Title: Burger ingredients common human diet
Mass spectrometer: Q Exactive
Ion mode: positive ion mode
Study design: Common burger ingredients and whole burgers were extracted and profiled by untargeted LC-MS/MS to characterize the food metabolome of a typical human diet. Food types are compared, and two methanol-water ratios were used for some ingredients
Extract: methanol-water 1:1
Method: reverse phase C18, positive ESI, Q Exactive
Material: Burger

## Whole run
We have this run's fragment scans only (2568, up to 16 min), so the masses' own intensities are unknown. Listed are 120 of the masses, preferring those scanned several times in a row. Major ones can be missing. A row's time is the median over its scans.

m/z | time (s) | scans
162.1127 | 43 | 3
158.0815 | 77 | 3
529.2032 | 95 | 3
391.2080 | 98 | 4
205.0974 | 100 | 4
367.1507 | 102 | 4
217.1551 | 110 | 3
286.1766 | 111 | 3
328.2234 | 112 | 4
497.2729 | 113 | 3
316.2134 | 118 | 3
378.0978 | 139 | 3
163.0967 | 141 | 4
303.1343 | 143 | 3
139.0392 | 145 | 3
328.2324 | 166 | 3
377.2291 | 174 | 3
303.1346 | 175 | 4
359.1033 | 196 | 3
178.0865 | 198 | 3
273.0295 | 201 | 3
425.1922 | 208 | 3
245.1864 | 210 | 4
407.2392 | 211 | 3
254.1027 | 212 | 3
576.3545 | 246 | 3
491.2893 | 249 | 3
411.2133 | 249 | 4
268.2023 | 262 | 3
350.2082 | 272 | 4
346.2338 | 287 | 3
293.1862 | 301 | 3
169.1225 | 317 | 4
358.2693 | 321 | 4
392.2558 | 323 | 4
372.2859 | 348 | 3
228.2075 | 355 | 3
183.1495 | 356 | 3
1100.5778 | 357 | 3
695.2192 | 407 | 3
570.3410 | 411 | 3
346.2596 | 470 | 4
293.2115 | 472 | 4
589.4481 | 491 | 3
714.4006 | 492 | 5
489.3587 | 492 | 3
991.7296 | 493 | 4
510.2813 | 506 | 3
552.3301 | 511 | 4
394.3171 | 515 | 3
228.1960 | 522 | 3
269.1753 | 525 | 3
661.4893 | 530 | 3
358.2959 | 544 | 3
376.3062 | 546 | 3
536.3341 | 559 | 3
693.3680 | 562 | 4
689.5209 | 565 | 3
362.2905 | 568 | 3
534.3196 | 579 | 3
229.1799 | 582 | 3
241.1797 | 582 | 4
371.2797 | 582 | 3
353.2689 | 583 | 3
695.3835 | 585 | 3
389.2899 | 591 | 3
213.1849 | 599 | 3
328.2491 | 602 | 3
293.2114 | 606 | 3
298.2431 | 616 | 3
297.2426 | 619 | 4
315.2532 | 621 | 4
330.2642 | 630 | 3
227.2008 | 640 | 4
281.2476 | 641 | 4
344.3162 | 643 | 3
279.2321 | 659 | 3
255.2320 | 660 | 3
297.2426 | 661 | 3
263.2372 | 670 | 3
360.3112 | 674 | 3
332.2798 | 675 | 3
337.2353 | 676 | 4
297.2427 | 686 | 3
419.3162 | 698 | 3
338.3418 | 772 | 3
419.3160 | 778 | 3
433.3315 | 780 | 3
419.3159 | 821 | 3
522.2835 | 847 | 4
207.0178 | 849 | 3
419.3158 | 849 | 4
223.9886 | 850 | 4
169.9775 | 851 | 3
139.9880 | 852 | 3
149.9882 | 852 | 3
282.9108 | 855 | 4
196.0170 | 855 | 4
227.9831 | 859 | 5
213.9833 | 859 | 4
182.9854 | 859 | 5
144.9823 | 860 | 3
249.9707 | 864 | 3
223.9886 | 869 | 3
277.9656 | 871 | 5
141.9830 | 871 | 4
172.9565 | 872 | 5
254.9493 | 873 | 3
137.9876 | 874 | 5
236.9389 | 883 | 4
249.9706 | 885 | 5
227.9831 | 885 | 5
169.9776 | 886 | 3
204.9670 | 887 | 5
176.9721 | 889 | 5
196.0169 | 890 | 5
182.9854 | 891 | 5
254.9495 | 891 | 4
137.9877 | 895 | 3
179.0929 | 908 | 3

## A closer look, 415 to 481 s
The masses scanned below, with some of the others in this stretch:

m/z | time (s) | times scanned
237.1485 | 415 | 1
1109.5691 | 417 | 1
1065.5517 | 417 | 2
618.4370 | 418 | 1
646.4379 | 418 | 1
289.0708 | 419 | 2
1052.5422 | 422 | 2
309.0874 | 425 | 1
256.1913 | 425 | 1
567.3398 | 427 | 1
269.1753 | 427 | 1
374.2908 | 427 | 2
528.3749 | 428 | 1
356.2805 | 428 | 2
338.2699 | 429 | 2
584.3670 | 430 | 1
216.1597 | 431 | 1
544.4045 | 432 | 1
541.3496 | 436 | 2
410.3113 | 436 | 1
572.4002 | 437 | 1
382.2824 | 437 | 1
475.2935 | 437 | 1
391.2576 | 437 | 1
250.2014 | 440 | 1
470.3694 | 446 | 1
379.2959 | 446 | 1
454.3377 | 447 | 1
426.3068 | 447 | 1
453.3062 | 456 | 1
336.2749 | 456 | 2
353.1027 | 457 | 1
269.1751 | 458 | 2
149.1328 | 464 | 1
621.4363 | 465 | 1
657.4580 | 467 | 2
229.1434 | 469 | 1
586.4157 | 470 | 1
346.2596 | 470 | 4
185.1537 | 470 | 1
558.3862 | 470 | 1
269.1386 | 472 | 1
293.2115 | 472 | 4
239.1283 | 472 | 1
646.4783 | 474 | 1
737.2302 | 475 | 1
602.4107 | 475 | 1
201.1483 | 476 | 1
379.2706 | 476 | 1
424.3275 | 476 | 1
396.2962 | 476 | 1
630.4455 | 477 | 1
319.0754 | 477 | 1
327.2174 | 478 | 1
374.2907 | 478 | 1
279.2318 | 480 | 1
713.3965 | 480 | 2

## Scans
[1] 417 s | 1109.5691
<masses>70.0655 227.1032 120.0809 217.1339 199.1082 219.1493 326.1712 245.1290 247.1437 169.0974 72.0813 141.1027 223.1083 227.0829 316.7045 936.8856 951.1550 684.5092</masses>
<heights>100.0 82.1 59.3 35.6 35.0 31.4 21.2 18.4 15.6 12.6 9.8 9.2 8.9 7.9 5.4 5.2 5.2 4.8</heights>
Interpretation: Tentatively CC(NC(=O)C(NC(=O)C(N)Cc1ccccc1)C(C)C)C(=O)N1CCCC1C(=O)NC(Cc1ccccc1)C(=O)N1CCCC1C(=O)NC(CCC(=O)O)C(=O)NC(C(=O)NC(Cc1ccccc1)C(=O)NCC(=O)O)C(C)C or a related isomer (C57H76N10O13, [M+H]+).
Candidates for C57H76N10O13 [M+H]+, with the chance of each:
  CC(NC(=O)C(NC(=O)C(N)Cc1ccccc1)C(C)C)C(=O)N1CCCC1C(=O)NC(Cc1ccccc1)C(=O)N1CCCC1C(=O)NC(CCC(=O)O)C(=O)NC(C(=O)NC(Cc1ccccc1)C(=O)NCC(=O)O)C(C)C, p=0.22
  something else, p=0.78
Peak assignments:
  70.0655 = C4H8N+
  72.0813 = C4H10N+
  120.0809 = C8H10N+
  141.1027 = C7H13N2O+
  169.0974 = C8H13N2O2+
  199.1082 = C9H15N2O3+
  217.1339 = C13H17N2O+
  219.1493 = C13H19N2O+
  223.1083 = C11H15N2O3+
  245.1290 = C14H17N2O2+
  247.1437 = C14H19N2O2+
  326.1712 = C15H24N3O5+

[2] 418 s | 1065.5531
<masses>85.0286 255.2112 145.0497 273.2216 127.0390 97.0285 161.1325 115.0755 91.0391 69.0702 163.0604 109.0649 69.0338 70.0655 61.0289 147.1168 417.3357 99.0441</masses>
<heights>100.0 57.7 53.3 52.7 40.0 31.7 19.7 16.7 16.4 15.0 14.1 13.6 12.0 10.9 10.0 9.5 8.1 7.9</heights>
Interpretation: Fragments with one fitting formula: 163.0604 C6H11O5+, 161.1325 C12H17+, 147.1168 C11H15+, 145.0497 C6H9O4+, 127.0390 C6H7O3+, 115.0755 C6H11O2+, 109.0649 C7H9O+, 99.0441 C5H7O2+, 97.0285 C5H5O2+, 91.0391 C3H7O3+, 85.0286 C4H5O2+, 70.0655 C4H8N+, 69.0702 C5H9+, 69.0338 C4H5O+, 61.0289 C2H5O2+.

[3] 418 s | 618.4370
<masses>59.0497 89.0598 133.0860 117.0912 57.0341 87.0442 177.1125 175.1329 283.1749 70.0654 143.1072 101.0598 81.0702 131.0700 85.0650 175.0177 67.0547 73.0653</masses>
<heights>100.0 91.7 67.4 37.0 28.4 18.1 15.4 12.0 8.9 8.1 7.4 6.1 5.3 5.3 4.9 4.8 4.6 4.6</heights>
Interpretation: Fragments with one fitting formula: 143.1072 C8H15O2+, 133.0860 C6H13O3+, 117.0912 C6H13O2+, 101.0598 C5H9O2+, 89.0598 C4H9O2+, 87.0442 C4H7O2+, 81.0702 C6H9+, 70.0654 C4H8N+, 59.0497 C3H7O+, 57.0341 C3H5O+.

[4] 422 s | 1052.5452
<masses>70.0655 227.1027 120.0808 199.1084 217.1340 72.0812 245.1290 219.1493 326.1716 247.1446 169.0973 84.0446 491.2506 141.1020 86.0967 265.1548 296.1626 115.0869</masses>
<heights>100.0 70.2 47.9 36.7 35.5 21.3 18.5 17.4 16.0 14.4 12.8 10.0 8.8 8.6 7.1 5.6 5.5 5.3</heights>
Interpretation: Tentatively CC(NC(=O)C(NC(=O)C(N)Cc1ccccc1)C(C)C)C(=O)N1CCCC1C(=O)NC(Cc1ccccc1)C(=O)N1CCCC1C(=O)NC(CCC(=O)O)C(=O)NC(C(=O)NC(Cc1ccccc1)C(=O)O)C(C)C or a related isomer (C55H73N9O12, [M+H]+).
Peak assignments:
  70.0655 = C4H8N+
  72.0812 = C4H10N+
  84.0446 = C4H6NO+
  86.0967 = C5H12N+
  115.0869 = C5H11N2O+
  120.0808 = C8H10N+
  141.1020 = C7H13N2O+
  169.0973 = C8H13N2O2+
  199.1084 = C9H15N2O3+
  217.1340 = C13H17N2O+
  219.1493 = C13H19N2O+
  227.1027 = C10H15N2O4+
  245.1290 = C14H17N2O2+
  247.1446 = C14H19N2O2+
  265.1548 = C14H21N2O3+
  296.1626 = C15H18N7+

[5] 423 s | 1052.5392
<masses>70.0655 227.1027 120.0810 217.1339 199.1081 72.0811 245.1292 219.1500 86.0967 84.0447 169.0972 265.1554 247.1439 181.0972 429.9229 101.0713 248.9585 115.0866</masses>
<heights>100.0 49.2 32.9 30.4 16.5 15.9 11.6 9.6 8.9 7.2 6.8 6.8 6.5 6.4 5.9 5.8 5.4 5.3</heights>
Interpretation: Fragments with one fitting formula: 169.0972 C8H13N2O2+, 120.0810 C8H10N+, 115.0866 C5H11N2O+, 101.0713 C4H9N2O+, 86.0967 C5H12N+, 84.0447 C4H6NO+, 72.0811 C4H10N+, 70.0655 C4H8N+.

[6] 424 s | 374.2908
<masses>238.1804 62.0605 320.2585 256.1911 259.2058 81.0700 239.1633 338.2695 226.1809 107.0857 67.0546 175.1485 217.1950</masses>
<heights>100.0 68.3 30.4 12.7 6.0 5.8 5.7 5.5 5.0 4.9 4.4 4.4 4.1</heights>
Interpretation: Composition C20H40NO5+; not identified further. Class: Organonitrogen compounds.
Peak assignments:
  62.0605 = C2H8NO+
  67.0546 = C5H7+
  81.0700 = C6H9+
  107.0857 = C8H11+
  175.1485 = C13H19+
  226.1809 = C13H24NO2+
  256.1911 = C14H26NO3+
  259.2058 = C18H27O+
  320.2585 = C20H34NO2+
  338.2695 = C20H36NO3+

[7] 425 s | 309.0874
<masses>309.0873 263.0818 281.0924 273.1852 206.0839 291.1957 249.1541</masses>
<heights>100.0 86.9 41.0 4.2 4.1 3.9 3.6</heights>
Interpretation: [M+H]+ of C17H12N2O4, probably Flazin, O=C(O)c1cc2c([nH]c3ccccc32)c(-c2ccc(CO)o2)n1.
Candidates for C17H12N2O4 [M+H]+, with the chance of each:
  Flazin, O=C(O)c1cc2c([nH]c3ccccc32)c(-c2ccc(CO)o2)n1, p=0.76
  something else, p=0.24
Peak assignments:
  263.0818 = C16H11N2O2+
  281.0924 = C16H13N2O3+
  309.0873 = precursor

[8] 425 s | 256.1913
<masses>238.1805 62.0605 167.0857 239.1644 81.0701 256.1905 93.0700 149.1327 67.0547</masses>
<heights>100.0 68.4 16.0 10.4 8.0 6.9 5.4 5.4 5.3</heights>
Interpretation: Tentatively the lipid NAE 12:2;O (C14H25NO3, [M+H]+).
Peak assignments:
  62.0605 = C2H8NO+
  67.0547 = C5H7+
  81.0701 = C6H9+
  93.0700 = C7H9+
  149.1327 = C11H17+
  238.1805 = C14H24NO2+
  239.1644 = C14H23O3+
  256.1905 = precursor

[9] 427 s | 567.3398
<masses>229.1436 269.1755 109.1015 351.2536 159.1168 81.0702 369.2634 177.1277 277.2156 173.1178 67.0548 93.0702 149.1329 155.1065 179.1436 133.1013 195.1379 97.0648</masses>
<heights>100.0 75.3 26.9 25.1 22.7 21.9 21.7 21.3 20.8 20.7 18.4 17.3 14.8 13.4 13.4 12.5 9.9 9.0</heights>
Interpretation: Fragments with one fitting formula: 173.1178 C9H17O3+, 159.1168 C12H15+, 155.1065 C9H15O2+, 149.1329 C11H17+, 133.1013 C10H13+, 109.1015 C8H13+, 97.0648 C6H9O+, 93.0702 C7H9+, 81.0702 C6H9+, 67.0548 C5H7+. Tentative formulas, best first: C28H47N4O8+ 0.30.

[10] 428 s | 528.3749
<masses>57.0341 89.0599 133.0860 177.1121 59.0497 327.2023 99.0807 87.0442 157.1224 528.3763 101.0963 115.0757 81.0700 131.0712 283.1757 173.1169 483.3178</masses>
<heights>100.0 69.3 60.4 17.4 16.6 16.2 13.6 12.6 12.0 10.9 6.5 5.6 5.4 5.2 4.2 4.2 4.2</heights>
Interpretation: Likely formula C25H50O10 ([M+NH4]+, ion C25H54NO10+).
Candidates for C25H50O10 [M+NH4]+, with the chance of each:
  C=CCOCC(C)OCC(C)OCC(C)OCC(C)OCCOCCOCCOCCOCCO (in silico), p=0.18
  something else, p=0.82
Peak assignments:
  57.0341 = C3H5O+
  59.0497 = C3H7O+
  81.0700 = C6H9+
  87.0442 = C4H7O2+
  89.0599 = C4H9O2+
  99.0807 = C6H11O+
  101.0963 = C6H13O+
  115.0757 = C6H11O2+
  131.0712 = C6H11O3+
  133.0860 = C6H13O3+
  157.1224 = C9H17O2+
  173.1169 = C9H17O3+
  177.1121 = C8H17O4+
  283.1757 = C12H27O7+
  327.2023 = C14H31O8+
  483.3178 = C23H47O10+
  528.3763 = precursor

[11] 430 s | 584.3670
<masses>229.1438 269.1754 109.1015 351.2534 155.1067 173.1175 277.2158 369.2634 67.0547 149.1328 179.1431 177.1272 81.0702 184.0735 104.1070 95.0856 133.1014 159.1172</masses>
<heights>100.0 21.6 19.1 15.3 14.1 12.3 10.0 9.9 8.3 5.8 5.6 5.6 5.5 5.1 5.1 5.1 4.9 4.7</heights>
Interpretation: Fragments with one fitting formula: 173.1175 C9H17O3+, 155.1067 C9H15O2+, 149.1328 C11H17+, 109.1015 C8H13+, 104.1070 C5H14NO+, 95.0856 C7H11+, 81.0702 C6H9+, 67.0547 C5H7+.

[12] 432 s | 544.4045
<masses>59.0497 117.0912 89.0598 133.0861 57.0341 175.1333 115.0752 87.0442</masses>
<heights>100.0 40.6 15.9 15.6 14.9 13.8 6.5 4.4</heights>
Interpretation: Likely formula C26H54O10 ([M+NH4]+, ion C26H58NO10+).
Candidates for C26H54O10 [M+NH4]+, with the chance of each:
  CC(O)COC(C)COC(C)COC(C)COC(C)COC(C)COC(C)COC(C)COCCO (in silico), p=0.13
  CC(CO)OCC(C)OCC(C)OCC(C)OCC(C)OCC(C)OCC(C)OCC(C)OCCO (in silico), p=0.07
  something else, p=0.80
Peak assignments:
  57.0341 = C3H5O+
  59.0497 = C3H7O+
  87.0442 = C4H7O2+
  89.0598 = C4H9O2+
  115.0752 = C6H11O2+
  117.0912 = C6H13O2+
  133.0861 = C6H13O3+
  175.1333 = C9H19O3+

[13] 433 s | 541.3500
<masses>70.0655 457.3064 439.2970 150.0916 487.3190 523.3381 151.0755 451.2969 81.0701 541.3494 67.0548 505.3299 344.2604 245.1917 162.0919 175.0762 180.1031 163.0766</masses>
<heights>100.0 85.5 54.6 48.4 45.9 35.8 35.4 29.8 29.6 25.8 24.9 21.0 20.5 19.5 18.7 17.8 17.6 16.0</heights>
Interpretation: Ion formula probably C28H49N2O8+.
Peak assignments:
  67.0548 = C5H7+
  70.0655 = C4H8N+
  81.0701 = C6H9+
  150.0916 = C9H12NO+
  151.0755 = C9H11O2+
  162.0919 = C10H12NO+
  175.0762 = C11H11O2+
  180.1031 = C10H14NO2+
  439.2970 = C27H39N2O3+
  451.2969 = C28H39N2O3+
  457.3064 = C27H41N2O4+
  487.3190 = C28H43N2O5+
  523.3381 = C28H47N2O7+
  541.3494 = precursor

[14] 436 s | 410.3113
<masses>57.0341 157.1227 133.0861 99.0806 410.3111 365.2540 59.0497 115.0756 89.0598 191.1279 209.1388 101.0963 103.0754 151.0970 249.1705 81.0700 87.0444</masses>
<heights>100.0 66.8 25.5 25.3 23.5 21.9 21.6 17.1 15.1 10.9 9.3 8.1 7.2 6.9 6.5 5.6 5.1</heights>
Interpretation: Mass differences fit C2H7N to 365.2540. Tentative formulas, best first: C20H44NO7+ 0.72. Under C20H44NO7+: assigned ions: 365.2540 C18H37O7+, 249.1705 C12H25O5+, 209.1388 C9H21O5+, 191.1279 C9H19O4+, 157.1227 C9H17O2+, 151.0970 C6H15O4+, 133.0861 C6H13O3+, 115.0756 C6H11O2+, 103.0754 C5H11O2+, 101.0963 C6H13O+, 99.0806 C6H11O+, 89.0598 C4H9O2+, 87.0444 C4H7O2+, 81.0700 C6H9+, 59.0497 C3H7O+, 57.0341 C3H5O+.

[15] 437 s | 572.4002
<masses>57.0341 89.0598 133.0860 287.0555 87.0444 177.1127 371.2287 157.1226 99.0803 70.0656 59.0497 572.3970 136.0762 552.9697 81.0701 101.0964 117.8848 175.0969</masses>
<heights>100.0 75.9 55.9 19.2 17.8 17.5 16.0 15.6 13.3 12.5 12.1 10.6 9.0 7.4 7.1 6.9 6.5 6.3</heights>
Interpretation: Likely formula C27H54O11 ([M+NH4]+, ion C27H58NO11+).
Candidates for C27H54O11 [M+NH4]+, with the chance of each:
  C=CCOCC(C)OCC(C)OCC(C)OCC(C)OCCOCCOCCOCCOCCOCCO (in silico), p=0.18
  something else, p=0.82
Peak assignments:
  57.0341 = C3H5O+
  59.0497 = C3H7O+
  81.0701 = C6H9+
  87.0444 = C4H7O2+
  89.0598 = C4H9O2+
  99.0803 = C6H11O+
  101.0964 = C6H13O+
  133.0860 = C6H13O3+
  157.1226 = C9H17O2+
  175.0969 = C8H15O4+
  177.1127 = C8H17O4+
  371.2287 = C16H35O9+
  572.3970 = precursor

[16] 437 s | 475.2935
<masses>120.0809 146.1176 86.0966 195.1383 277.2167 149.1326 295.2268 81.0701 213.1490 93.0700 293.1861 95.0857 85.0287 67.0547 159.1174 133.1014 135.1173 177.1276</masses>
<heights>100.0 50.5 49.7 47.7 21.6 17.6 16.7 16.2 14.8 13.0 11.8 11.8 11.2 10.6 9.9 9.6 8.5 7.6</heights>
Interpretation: Fragments with one fitting formula: 159.1174 C12H15+, 149.1326 C11H17+, 146.1176 C7H16NO2+, 135.1173 C10H15+, 133.1014 C10H13+, 120.0809 C8H10N+, 95.0857 C7H11+, 93.0700 C7H9+, 86.0966 C5H12N+, 85.0287 C4H5O2+, 81.0701 C6H9+, 67.0547 C5H7+.

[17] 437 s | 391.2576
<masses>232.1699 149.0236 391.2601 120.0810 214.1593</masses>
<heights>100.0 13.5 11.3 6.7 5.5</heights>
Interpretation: Ion formula probably C22H35N2O4+.
Peak assignments:
  120.0810 = C8H10N+
  149.0236 = C8H5O3+
  214.1593 = C15H20N+
  232.1699 = C15H22NO+
  391.2601 = precursor

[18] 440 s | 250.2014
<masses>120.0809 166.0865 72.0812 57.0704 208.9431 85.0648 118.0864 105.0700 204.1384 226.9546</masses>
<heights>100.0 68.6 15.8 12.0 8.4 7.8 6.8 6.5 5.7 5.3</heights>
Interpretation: Reads as inorganic or metal-containing ion. A better scan would help confirm this.

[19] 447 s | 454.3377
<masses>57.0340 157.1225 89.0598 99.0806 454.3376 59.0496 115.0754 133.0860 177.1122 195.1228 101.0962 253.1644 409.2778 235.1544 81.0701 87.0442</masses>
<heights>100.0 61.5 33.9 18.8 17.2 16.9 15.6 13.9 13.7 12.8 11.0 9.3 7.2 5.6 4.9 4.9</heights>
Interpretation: Likely formula C22H44O8 ([M+NH4]+, ion C22H48NO8+).
Peak assignments:
  57.0340 = C3H5O+
  59.0496 = C3H7O+
  81.0701 = C6H9+
  87.0442 = C4H7O2+
  89.0598 = C4H9O2+
  99.0806 = C6H11O+
  101.0962 = C6H13O+
  115.0754 = C6H11O2+
  133.0860 = C6H13O3+
  157.1225 = C9H17O2+
  177.1122 = C8H17O4+
  195.1228 = C8H19O5+
  235.1544 = C11H23O5+
  253.1644 = C11H25O6+
  454.3376 = precursor

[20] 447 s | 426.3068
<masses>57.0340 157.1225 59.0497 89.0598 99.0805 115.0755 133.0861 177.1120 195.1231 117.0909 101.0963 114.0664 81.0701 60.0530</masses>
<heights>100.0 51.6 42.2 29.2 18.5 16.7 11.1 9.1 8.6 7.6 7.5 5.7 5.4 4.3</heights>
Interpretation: Likely formula C20H40O8 ([M+NH4]+, ion C20H44NO8+).
Candidates for C20H40O8 [M+NH4]+, with the chance of each:
  C=CCOCC(C)OCC(C)OCC(C)OCCOCCOCCOCCO (in silico), p=0.18
  something else, p=0.82
Peak assignments:
  57.0340 = C3H5O+
  59.0497 = C3H7O+
  81.0701 = C6H9+
  89.0598 = C4H9O2+
  99.0805 = C6H11O+
  101.0963 = C6H13O+
  115.0755 = C6H11O2+
  117.0909 = C6H13O2+
  133.0861 = C6H13O3+
  157.1225 = C9H17O2+
  177.1120 = C8H17O4+
  195.1231 = C8H19O5+

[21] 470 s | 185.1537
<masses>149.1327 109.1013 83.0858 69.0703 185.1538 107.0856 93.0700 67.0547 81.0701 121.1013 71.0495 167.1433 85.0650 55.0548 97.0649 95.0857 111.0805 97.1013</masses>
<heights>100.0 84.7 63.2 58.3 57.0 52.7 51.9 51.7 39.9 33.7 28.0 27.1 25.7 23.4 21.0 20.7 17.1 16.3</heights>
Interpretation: Likely delta-Undecalactone, CCCCCCC1CCCC(=O)O1 or a close isomer (C11H20O2, [M+H]+).
Candidates, with the chance of each:
  delta-Undecalactone, CCCCCCC1CCCC(=O)O1 as [M+H]+, p=0.31
  11-hydroxyundecanoic acid, O=C(O)CCCCCCCCCCO as [M+H-H2O]+, p=0.06
  CCCCCCC1(C)CCC(=O)O1 as [M+H]+, p=0.04
  something else, p=0.59
Peak assignments:
  55.0548 = C4H7+
  67.0547 = C5H7+
  69.0703 = C5H9+
  71.0495 = C4H7O+
  81.0701 = C6H9+
  83.0858 = C6H11+
  85.0650 = C5H9O+
  93.0700 = C7H9+
  95.0857 = C7H11+
  97.0649 = C6H9O+
  97.1013 = C7H13+
  107.0856 = C8H11+
  109.1013 = C8H13+
  111.0805 = C7H11O+
  121.1013 = C9H13+
  149.1327 = C11H17+
  167.1433 = C11H19O+
  185.1538 = precursor

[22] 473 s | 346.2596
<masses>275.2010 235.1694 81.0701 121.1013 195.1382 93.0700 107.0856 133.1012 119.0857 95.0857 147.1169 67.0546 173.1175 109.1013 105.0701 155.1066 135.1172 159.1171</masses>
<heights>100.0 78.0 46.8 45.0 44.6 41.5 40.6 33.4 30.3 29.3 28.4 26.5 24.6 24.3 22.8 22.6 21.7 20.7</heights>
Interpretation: Tentatively the lipid FA 18:2;O3 (C18H32O5, [M+NH4]+).
Peak assignments:
  67.0546 = C5H7+
  81.0701 = C6H9+
  93.0700 = C7H9+
  95.0857 = C7H11+
  105.0701 = C8H9+
  107.0856 = C8H11+
  109.1013 = C8H13+
  119.0857 = C9H11+
  121.1013 = C9H13+
  133.1012 = C10H13+
  135.1172 = C10H15+
  147.1169 = C11H15+
  155.1066 = C9H15O2+
  159.1171 = C12H15+
  173.1175 = C9H17O3+
  235.1694 = C15H23O2+
  275.2010 = C18H27O2+

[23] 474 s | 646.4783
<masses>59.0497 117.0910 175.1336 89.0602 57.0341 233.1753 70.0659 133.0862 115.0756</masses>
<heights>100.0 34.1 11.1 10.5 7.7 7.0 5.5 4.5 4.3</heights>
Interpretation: Fragments with one fitting formula: 117.0910 C6H13O2+, 89.0602 C4H9O2+, 70.0659 C4H8N+, 59.0497 C3H7O+, 57.0341 C3H5O+. Tentative formulas, best first: C37H64N3O6+ 0.10.

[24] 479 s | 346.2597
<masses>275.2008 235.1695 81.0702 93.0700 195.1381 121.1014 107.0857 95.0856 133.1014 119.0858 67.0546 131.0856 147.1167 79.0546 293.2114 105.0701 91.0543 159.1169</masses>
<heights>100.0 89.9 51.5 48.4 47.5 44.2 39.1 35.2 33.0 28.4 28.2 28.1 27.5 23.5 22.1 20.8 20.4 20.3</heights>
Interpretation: Tentatively the lipid FA 18:2;O3 (C18H32O5, [M+NH4]+).
Peak assignments:
  67.0546 = C5H7+
  79.0546 = C6H7+
  81.0702 = C6H9+
  91.0543 = C7H7+
  93.0700 = C7H9+
  95.0856 = C7H11+
  105.0701 = C8H9+
  107.0857 = C8H11+
  119.0858 = C9H11+
  121.1014 = C9H13+
  131.0856 = C10H11+
  133.1014 = C10H13+
  147.1167 = C11H15+
  159.1169 = C12H15+
  235.1695 = C15H23O2+
  275.2008 = C18H27O2+
  293.2114 = C18H29O3+

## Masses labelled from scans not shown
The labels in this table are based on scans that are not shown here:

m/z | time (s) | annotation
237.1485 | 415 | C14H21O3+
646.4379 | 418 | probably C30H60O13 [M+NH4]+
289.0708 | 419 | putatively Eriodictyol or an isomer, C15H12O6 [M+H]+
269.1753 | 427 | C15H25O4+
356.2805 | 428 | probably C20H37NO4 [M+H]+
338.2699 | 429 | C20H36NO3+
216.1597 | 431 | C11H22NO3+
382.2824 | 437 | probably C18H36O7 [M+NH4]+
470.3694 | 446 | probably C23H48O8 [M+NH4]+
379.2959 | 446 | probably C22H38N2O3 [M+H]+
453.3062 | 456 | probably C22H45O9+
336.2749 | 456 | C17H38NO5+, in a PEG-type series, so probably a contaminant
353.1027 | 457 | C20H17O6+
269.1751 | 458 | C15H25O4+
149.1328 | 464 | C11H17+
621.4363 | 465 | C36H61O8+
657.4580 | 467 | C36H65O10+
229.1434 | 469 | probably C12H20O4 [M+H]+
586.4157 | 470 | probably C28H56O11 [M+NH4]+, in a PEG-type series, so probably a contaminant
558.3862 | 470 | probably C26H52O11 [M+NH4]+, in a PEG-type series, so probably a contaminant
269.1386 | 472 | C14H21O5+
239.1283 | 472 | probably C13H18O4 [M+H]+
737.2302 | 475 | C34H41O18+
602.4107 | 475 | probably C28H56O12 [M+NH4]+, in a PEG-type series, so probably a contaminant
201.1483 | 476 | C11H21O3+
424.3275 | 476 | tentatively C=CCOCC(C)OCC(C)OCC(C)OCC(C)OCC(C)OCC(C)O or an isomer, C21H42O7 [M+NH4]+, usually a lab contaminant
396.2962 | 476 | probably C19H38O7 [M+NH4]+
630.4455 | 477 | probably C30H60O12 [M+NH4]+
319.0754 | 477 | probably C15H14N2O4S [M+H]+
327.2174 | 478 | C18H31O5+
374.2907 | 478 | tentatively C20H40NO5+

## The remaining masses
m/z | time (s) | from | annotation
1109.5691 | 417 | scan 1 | tentatively CC(NC(=O)C(NC(=O)C(N)Cc1ccccc1)C(C)C)C(=O)N1CCCC1C(=O)NC(Cc1ccccc1)C(=O)N1CCCC1C(=O)NC(CCC(=O)O)C(=O)NC(C(=O)NC(Cc1ccccc1)C(=O)NCC(=O)O)C(C)C or an isomer, C57H76N10O13 [M+H]+
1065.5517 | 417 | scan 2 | no label
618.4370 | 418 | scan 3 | no label
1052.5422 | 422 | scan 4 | tentatively CC(NC(=O)C(NC(=O)C(N)Cc1ccccc1)C(C)C)C(=O)N1CCCC1C(=O)NC(Cc1ccccc1)C(=O)N1CCCC1C(=O)NC(CCC(=O)O)C(=O)NC(C(=O)NC(Cc1ccccc1)C(=O)O)C(C)C or an isomer, C55H73N9O12 [M+H]+
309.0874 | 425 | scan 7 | likely Flazin, C17H12N2O4 [M+H]+
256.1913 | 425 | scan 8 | tentatively NAE 12:2;O, C14H25NO3 [M+H]+
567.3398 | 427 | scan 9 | no label
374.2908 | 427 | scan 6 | C20H40NO5+
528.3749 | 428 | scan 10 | probably C25H50O10 [M+NH4]+, in a PEG-type series, so probably a contaminant
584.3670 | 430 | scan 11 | no label
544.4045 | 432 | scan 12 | probably C26H54O10 [M+NH4]+
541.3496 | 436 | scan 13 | tentatively C28H49N2O8+
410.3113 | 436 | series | probably a PEG-type polymer or detergent, in a series with steps of C2H4O
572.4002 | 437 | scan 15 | probably C27H54O11 [M+NH4]+, in a PEG-type series, so probably a contaminant
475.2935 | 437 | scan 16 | no label
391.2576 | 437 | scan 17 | tentatively C22H35N2O4+
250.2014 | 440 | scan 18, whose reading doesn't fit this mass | no label
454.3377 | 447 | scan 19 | probably C22H44O8 [M+NH4]+, in a PEG-type series, so probably a contaminant
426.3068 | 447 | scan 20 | probably C20H40O8 [M+NH4]+
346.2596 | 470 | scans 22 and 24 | tentatively FA 18:2;O3, C18H32O5 [M+NH4]+
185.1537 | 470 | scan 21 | likely delta-Undecalactone or an isomer, C11H20O2 [M+H]+
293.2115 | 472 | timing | probably [M+H-2H2O]+ of the molecule that gives 346.2596 (tentatively FA 18:2;O3)
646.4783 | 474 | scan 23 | no label
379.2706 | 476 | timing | probably [M+H]+ of the molecule that gives 396.2962 (C19H38O7)
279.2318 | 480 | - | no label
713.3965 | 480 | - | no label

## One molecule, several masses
- At 470 s, 2 masses probably come from one molecule, tentatively FA 18:2;O3 (C18H32O5): 346.2596 [M+NH4]+ and 293.2115 [M+H-2H2O]+.
- At 476 s, 2 masses probably come from one molecule, C19H38O7: 396.2962 [M+NH4]+ and 379.2706 [M+H]+.